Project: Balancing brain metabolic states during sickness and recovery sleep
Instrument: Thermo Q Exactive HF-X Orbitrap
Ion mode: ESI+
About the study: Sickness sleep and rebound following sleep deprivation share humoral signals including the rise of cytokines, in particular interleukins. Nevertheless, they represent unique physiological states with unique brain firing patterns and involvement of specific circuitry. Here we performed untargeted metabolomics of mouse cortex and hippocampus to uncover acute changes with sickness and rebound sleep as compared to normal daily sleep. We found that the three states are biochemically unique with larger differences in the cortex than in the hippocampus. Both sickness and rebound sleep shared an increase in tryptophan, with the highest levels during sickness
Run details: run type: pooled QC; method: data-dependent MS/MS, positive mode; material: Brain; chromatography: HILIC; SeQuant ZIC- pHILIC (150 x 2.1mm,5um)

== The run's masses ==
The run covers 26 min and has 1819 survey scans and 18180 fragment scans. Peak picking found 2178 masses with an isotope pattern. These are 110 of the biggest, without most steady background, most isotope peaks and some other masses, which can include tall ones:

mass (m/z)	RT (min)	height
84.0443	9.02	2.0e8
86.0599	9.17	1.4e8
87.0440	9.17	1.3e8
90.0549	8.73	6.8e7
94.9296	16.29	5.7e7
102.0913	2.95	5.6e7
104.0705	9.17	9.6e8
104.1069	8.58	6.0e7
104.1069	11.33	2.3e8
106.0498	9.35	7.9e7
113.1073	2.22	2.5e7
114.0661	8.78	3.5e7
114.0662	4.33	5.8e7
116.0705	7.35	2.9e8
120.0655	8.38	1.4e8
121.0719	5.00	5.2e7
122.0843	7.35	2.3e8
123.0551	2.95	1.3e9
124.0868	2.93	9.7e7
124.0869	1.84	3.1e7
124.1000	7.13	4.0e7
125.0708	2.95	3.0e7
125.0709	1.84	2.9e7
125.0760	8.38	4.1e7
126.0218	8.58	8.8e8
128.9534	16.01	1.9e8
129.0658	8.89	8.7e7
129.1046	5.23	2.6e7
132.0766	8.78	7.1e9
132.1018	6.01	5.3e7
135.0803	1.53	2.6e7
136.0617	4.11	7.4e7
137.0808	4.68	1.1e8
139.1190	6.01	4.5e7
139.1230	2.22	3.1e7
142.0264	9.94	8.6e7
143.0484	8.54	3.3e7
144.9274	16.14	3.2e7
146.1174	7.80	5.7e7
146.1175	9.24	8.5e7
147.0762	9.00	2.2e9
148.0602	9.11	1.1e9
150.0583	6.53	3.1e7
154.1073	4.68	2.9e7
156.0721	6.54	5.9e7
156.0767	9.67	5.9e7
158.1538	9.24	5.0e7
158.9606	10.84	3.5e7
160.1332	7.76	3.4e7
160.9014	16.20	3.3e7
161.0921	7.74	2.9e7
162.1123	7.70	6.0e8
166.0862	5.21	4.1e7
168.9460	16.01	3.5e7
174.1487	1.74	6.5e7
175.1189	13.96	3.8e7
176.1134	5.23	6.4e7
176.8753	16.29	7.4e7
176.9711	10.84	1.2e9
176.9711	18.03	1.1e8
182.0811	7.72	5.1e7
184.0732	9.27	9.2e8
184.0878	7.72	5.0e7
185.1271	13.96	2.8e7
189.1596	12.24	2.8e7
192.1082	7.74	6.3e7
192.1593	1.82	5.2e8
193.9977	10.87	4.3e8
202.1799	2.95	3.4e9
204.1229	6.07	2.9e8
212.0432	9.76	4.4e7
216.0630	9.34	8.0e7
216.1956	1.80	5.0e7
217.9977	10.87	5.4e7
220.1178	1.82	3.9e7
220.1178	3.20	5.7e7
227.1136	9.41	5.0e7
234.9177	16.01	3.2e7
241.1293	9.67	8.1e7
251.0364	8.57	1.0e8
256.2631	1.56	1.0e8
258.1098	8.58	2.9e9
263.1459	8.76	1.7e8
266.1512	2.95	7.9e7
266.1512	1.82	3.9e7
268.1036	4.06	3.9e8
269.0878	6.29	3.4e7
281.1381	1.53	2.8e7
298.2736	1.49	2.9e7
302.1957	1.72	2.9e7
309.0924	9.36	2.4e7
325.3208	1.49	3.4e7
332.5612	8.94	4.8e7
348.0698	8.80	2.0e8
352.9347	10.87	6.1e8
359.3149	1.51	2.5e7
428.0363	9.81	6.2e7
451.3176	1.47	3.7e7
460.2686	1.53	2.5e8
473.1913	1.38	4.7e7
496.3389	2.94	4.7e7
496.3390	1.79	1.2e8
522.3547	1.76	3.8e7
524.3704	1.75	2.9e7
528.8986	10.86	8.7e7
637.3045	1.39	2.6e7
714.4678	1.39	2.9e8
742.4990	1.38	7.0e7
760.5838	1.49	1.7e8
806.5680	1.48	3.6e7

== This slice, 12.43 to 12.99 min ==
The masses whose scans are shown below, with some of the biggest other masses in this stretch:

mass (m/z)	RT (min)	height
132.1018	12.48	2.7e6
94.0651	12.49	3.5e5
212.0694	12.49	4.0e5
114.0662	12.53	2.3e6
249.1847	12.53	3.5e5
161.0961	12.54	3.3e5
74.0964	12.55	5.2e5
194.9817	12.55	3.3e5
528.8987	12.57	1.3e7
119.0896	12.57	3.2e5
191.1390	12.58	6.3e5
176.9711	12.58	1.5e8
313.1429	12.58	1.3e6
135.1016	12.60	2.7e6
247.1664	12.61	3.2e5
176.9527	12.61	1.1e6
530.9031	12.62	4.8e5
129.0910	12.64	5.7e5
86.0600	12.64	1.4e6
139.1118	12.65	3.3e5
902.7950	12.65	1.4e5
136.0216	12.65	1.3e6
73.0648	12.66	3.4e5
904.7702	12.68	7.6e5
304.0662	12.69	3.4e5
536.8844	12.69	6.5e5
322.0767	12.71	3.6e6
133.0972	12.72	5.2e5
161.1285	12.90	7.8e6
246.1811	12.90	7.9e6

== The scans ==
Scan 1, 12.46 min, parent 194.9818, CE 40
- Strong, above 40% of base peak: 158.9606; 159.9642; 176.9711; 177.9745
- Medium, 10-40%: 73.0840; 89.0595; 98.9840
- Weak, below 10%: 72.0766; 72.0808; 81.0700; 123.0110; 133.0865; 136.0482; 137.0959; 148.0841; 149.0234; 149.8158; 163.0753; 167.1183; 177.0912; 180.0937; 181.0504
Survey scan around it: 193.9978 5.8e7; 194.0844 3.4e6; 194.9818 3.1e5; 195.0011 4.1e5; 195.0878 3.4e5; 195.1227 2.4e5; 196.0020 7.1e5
Ion formula CH9O7P2+; adduct and structure open. Another ion of the same compound would help confirm this. Confidence 0.96. The spectrum may be mixed.
Fragment ions:
98.9840: H4O4P+ (loss of CH5O3P)
158.9606: CH5O5P2+ (loss of 2 H2O)
176.9711: CH7O6P2+ (loss of H2O)

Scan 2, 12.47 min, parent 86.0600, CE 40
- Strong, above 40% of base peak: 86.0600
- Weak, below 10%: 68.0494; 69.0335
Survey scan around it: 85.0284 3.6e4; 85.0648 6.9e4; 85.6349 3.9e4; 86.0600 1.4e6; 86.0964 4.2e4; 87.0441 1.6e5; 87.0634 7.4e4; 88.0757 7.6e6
[M+H]+ of C4H7NO; a weak lead is 2-Pyrrolidinone, OC1=NCCC1 or something close to it. Confidence 0.67.
Ranked candidates:
2-Pyrrolidinone, OC1=NCCC1 as [M+H]+ (0.33)
gamma-Aminobutyric acid, NCCCC(=O)O as [M+H-H2O]+ (0.05)
something else (0.62)
Fragment ions:
68.0494: C4H6N+ (loss of H2O)
69.0335: C4H5O+ (loss of NH3)
86.0600: C4H8NO+ (precursor)

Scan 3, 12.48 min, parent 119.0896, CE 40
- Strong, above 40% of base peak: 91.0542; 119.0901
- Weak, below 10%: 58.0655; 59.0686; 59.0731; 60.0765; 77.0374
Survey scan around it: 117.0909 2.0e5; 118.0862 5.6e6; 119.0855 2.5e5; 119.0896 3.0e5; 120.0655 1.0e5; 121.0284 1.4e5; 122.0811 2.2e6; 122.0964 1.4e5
No confident formula. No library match.

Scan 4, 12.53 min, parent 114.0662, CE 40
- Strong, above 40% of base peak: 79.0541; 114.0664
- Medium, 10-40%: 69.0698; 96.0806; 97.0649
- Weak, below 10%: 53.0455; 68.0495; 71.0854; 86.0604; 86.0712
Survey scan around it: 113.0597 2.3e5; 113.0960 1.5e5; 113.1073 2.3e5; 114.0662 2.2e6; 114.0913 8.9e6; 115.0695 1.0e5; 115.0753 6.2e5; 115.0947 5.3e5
Ion formula C4H8N3O+; adduct and structure open. Another ion of the same compound would help confirm this. The spectrum may be mixed.

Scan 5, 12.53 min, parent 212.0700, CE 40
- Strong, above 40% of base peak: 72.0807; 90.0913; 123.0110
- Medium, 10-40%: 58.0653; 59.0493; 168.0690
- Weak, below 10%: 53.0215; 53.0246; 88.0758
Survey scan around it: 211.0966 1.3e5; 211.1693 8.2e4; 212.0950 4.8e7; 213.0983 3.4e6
Small ions: 90.0913 C4H12NO+, 88.0758 C4H10NO+, 72.0807 C4H10N+, 59.0493 C3H7O+, 58.0653 C3H8N+. No confident formula. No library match. The spectrum may be mixed.

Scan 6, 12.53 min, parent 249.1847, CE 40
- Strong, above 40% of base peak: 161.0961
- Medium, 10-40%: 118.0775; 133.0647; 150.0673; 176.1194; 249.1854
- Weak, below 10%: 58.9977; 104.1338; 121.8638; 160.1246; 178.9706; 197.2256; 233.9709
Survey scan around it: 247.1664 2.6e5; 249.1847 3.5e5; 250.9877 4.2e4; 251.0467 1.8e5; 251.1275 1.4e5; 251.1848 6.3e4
Ion C16H25O2+, likely [M+H]+ of C16H24O2; structure open. Confidence 0.75.
Fragment ions:
118.0775: C9H10+•
133.0647: C9H9O+
150.0673: C9H10O2+•
161.0961: C11H13O+ (loss of C5H12O)
176.1194: C12H16O+•
249.1854: C16H25O2+ (precursor)

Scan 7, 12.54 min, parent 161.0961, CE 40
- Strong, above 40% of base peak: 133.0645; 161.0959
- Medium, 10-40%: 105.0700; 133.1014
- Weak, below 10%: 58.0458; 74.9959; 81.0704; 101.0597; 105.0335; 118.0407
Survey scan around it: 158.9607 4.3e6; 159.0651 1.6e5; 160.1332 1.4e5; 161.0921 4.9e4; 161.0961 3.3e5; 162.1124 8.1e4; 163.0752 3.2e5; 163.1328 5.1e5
Ion formula C11H13O+; adduct and structure open. Confidence 1.00.
Fragment ions:
81.0704: C6H9+ (loss of C5H4O)
105.0335: C7H5O+ (loss of C4H8)
105.0700: C8H9+ (loss of C3H4O)
133.0645: C9H9O+ (loss of C2H4)
133.1014: C10H13+ (loss of CO)
161.0959: C11H13O+ (precursor)

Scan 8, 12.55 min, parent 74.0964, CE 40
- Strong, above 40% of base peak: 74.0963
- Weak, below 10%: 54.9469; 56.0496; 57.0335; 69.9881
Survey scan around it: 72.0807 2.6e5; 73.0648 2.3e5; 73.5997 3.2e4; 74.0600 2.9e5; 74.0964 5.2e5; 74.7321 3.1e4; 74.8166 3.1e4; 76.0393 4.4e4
Ion formula C4H12N+; adduct and structure open.

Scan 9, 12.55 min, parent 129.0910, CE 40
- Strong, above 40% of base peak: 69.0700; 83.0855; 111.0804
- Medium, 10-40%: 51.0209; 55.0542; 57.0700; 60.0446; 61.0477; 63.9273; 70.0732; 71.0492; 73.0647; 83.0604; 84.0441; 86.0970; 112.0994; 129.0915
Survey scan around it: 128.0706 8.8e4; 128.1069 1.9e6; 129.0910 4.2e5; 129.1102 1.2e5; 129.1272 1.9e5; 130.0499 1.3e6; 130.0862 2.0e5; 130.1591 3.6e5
Neutral losses: H2O to 111.0804, CH2O2 to 83.0855, C2H4O2 to 69.0700. Small ions: 111.0804 C7H11O+, 84.0441 C4H6NO+, 83.0855 C6H11+, 83.0604 C4H7N2+, 73.0647 C4H9O+, 71.0492 C4H7O+, 69.0700 C5H9+, 60.0446 C2H6NO+, 57.0700 C4H9+, 55.0542 C4H7+. Possible markers: 84.0441 (glutamate or glutamine fragment). No confident formula. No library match.

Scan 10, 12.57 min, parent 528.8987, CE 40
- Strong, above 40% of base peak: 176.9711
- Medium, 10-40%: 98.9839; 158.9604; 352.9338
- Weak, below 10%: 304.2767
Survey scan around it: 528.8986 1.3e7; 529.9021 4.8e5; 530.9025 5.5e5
Likely inorganic or metal-containing ion. Confidence 0.80.

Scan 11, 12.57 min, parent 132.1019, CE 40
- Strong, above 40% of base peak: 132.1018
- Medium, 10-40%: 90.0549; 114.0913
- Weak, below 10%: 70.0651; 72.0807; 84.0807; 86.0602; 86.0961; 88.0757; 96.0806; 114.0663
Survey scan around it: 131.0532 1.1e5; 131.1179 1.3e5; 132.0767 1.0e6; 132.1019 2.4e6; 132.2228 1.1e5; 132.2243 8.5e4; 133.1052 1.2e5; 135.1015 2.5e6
[M+H]+ of C6H13NO2; a weak lead is 4-(2-Hydroxyethyl)morpholine, OCCN1CCOCC1 or something close to it. Confidence 0.52.
Fragment ions:
70.0651: C4H8N+ (loss of C2H6O2)
84.0807: C5H10N+ (loss of CH4O2)
88.0757: C4H10NO+ (loss of C2H4O)
90.0549: C3H8NO2+ (loss of C3H6)
96.0806: C6H10N+ (loss of 2 H2O)
114.0913: C6H12NO+ (loss of H2O)
132.1018: C6H14NO2+ (precursor)

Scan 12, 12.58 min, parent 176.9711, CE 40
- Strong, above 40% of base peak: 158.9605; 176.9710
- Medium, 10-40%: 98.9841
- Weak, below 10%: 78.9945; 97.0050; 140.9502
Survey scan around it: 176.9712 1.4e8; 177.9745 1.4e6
[M+H]+ of CH6O6P2; best candidate, uncertain: Medronic acid, O=P(O)(O)CP(=O)(O)O. Confidence 0.51. Likely class: Organic phosphonic acids and derivatives.
Ranked candidates for CH6O6P2 [M+H]+:
Medronic acid, O=P(O)(O)CP(=O)(O)O (0.51)
something else (0.49)
Fragment ions:
158.9605: CH5O5P2+ (loss of H2O)
176.9710: CH7O6P2+ (precursor)

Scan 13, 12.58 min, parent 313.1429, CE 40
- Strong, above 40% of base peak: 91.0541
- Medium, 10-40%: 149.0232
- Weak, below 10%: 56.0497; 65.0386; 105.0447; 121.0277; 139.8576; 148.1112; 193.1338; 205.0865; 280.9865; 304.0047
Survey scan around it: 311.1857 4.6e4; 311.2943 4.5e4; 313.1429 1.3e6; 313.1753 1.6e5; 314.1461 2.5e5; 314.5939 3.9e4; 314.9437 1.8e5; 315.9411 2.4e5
Likely Benzyl butyl phthalate, CCCCOC(=O)c1ccccc1C(=O)OCc1ccccc1 or a close isomer (C19H20O4, [M+H]+). Confidence 0.86. Likely class: Benzene and substituted derivatives.
Fragment ions:
91.0541: C7H7+
149.0232: C8H5O3+

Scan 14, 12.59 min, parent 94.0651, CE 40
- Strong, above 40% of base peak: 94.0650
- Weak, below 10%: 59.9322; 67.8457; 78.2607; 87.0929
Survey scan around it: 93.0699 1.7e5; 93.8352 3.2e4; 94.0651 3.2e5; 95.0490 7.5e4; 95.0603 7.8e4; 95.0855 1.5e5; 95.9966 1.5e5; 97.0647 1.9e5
Best ion formula, uncertain: C6H8N+. May be an in-source fragment.

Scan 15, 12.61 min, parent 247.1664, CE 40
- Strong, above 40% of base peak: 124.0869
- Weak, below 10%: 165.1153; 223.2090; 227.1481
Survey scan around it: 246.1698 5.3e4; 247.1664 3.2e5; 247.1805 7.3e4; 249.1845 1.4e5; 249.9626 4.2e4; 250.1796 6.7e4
Best ion formula, uncertain: C12H19N6+. Confidence 0.52.
Fragment ions:
124.0869: C6H10N3+

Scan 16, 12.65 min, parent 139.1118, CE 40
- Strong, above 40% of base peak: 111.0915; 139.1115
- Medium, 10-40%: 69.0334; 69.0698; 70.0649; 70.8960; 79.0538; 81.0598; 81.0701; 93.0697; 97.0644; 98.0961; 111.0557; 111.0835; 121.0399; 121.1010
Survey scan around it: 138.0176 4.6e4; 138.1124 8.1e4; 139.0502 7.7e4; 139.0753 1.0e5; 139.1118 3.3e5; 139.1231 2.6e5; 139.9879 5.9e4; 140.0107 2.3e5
Neutral losses: C2H6O to 93.0697. Small ions: 121.1010 C9H13+, 111.0915 C6H11N2+, 98.0961 C6H12N+, 97.0644 C6H9O+, 93.0697 C7H9+, 81.0701 C6H9+, 79.0538 C6H7+, 70.0649 C4H8N+, 69.0698 C5H9+, 69.0334 C4H5O+. Possible markers: 70.0649 (proline immonium). No confident formula. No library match. The spectrum may be mixed.

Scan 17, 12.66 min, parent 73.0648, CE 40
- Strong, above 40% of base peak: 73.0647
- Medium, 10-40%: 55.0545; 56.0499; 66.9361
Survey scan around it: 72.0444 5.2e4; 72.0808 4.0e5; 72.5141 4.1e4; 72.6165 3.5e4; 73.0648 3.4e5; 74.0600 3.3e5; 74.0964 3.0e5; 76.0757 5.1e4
Ion C4H9O+, likely [M+H]+ of C4H8O; structure open.

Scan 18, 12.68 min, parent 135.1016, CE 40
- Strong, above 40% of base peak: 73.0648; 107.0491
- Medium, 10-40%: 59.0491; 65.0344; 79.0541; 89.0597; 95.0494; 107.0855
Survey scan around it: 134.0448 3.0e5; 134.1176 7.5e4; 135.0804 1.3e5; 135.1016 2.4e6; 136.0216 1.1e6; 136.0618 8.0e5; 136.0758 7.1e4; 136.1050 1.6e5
[M+H]+ of C6H14O3; a weak lead is 2-(2-Ethoxyethoxy)ethanol, CCOCCOCCO or something close to it. Confidence 0.52. Likely class: Organooxygen compounds.
Ranked candidates for C6H14O3 [M+H]+:
2-(2-Ethoxyethoxy)ethanol, CCOCCOCCO (0.46)
something else (0.54)
Fragment ions:
59.0491: C3H7O+ (loss of C3H8O2)
73.0648: C4H9O+ (loss of C2H6O2)
89.0597: C4H9O2+ (loss of C2H6O)

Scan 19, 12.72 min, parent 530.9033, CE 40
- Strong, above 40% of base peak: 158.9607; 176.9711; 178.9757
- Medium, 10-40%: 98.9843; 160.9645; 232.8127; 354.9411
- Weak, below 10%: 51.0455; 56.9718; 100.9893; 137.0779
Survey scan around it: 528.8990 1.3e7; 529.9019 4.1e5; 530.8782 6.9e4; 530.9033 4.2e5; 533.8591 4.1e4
Likely inorganic or metal-containing ion. Confidence 0.80.

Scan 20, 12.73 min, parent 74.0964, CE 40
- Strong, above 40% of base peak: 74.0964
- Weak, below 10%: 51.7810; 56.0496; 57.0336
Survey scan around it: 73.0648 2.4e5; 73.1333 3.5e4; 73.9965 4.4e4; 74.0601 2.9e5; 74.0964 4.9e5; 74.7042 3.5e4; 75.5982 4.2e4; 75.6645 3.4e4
Ion formula C4H12N+; adduct and structure open. May be an in-source fragment.

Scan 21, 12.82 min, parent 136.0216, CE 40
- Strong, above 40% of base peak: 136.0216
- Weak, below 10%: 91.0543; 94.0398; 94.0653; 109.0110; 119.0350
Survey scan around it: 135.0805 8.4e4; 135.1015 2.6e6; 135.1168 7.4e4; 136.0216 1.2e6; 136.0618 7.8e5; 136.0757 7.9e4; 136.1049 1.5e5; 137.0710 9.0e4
Best ion formula, uncertain: C7H6NS+.

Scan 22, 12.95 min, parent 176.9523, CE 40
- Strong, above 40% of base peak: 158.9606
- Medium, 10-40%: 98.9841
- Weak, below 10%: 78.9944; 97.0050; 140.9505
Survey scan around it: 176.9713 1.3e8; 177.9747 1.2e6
Likely inorganic or metal-containing ion. Confidence 0.80. The spectrum may be mixed.

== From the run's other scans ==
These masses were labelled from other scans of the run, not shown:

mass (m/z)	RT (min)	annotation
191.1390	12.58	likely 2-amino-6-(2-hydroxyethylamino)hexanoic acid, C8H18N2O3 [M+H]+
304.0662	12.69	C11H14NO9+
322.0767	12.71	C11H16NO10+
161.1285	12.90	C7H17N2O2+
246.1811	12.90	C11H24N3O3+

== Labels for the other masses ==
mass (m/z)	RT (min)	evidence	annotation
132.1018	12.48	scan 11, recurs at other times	tentatively 4-(2-Hydroxyethyl)morpholine or an isomer, C6H13NO2 [M+H]+, usually a lab contaminant (perhaps background, or a peak's tail)
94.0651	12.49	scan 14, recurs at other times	tentatively C6H8N+ (perhaps background, or a peak's tail)
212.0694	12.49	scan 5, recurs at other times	unlabelled (perhaps background, or a peak's tail)
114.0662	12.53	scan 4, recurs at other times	probably C4H8N3O+ (the spectrum may be mixed) (perhaps background, or a peak's tail)
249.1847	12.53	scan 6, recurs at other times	probably C16H24O2 [M+H]+ (perhaps background, or a peak's tail)
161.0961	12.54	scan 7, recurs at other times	C11H13O+ (perhaps background, or a peak's tail)
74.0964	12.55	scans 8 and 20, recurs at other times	probably C4H12N+ (perhaps background, or a peak's tail)
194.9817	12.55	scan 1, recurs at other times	probably CH9O7P2+ (the spectrum may be mixed) (perhaps background, or a peak's tail)
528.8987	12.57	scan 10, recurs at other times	probably an inorganic or metal-containing ion (perhaps background, or a peak's tail)
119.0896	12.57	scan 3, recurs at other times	unlabelled (perhaps background, or a peak's tail)
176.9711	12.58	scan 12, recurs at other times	tentatively Medronic acid, CH6O6P2 [M+H]+ (perhaps background, or a peak's tail)
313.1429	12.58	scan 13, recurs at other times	likely Benzyl butyl phthalate or an isomer, C19H20O4 [M+H]+, usually a lab contaminant (perhaps background, or a peak's tail)
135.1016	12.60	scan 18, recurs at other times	tentatively 2-(2-Ethoxyethoxy)ethanol or an isomer, C6H14O3 [M+H]+, usually a lab contaminant (perhaps background, or a peak's tail)
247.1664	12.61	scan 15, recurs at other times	tentatively C12H19N6+ (perhaps background, or a peak's tail)
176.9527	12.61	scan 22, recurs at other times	probably an inorganic or metal-containing ion (perhaps background, or a peak's tail)
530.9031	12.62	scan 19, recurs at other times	probably an inorganic or metal-containing ion (perhaps background, or a peak's tail)
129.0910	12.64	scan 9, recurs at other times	unlabelled (perhaps background, or a peak's tail)
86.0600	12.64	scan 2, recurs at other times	tentatively 2-Pyrrolidinone or an isomer, C4H7NO [M+H]+ (perhaps background, or a peak's tail)
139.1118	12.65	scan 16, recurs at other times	unlabelled (perhaps background, or a peak's tail)
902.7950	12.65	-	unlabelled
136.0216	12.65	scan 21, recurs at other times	tentatively C7H6NS+ (perhaps background, or a peak's tail)
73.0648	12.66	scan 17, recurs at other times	probably C4H8O [M+H]+ (perhaps background, or a peak's tail)
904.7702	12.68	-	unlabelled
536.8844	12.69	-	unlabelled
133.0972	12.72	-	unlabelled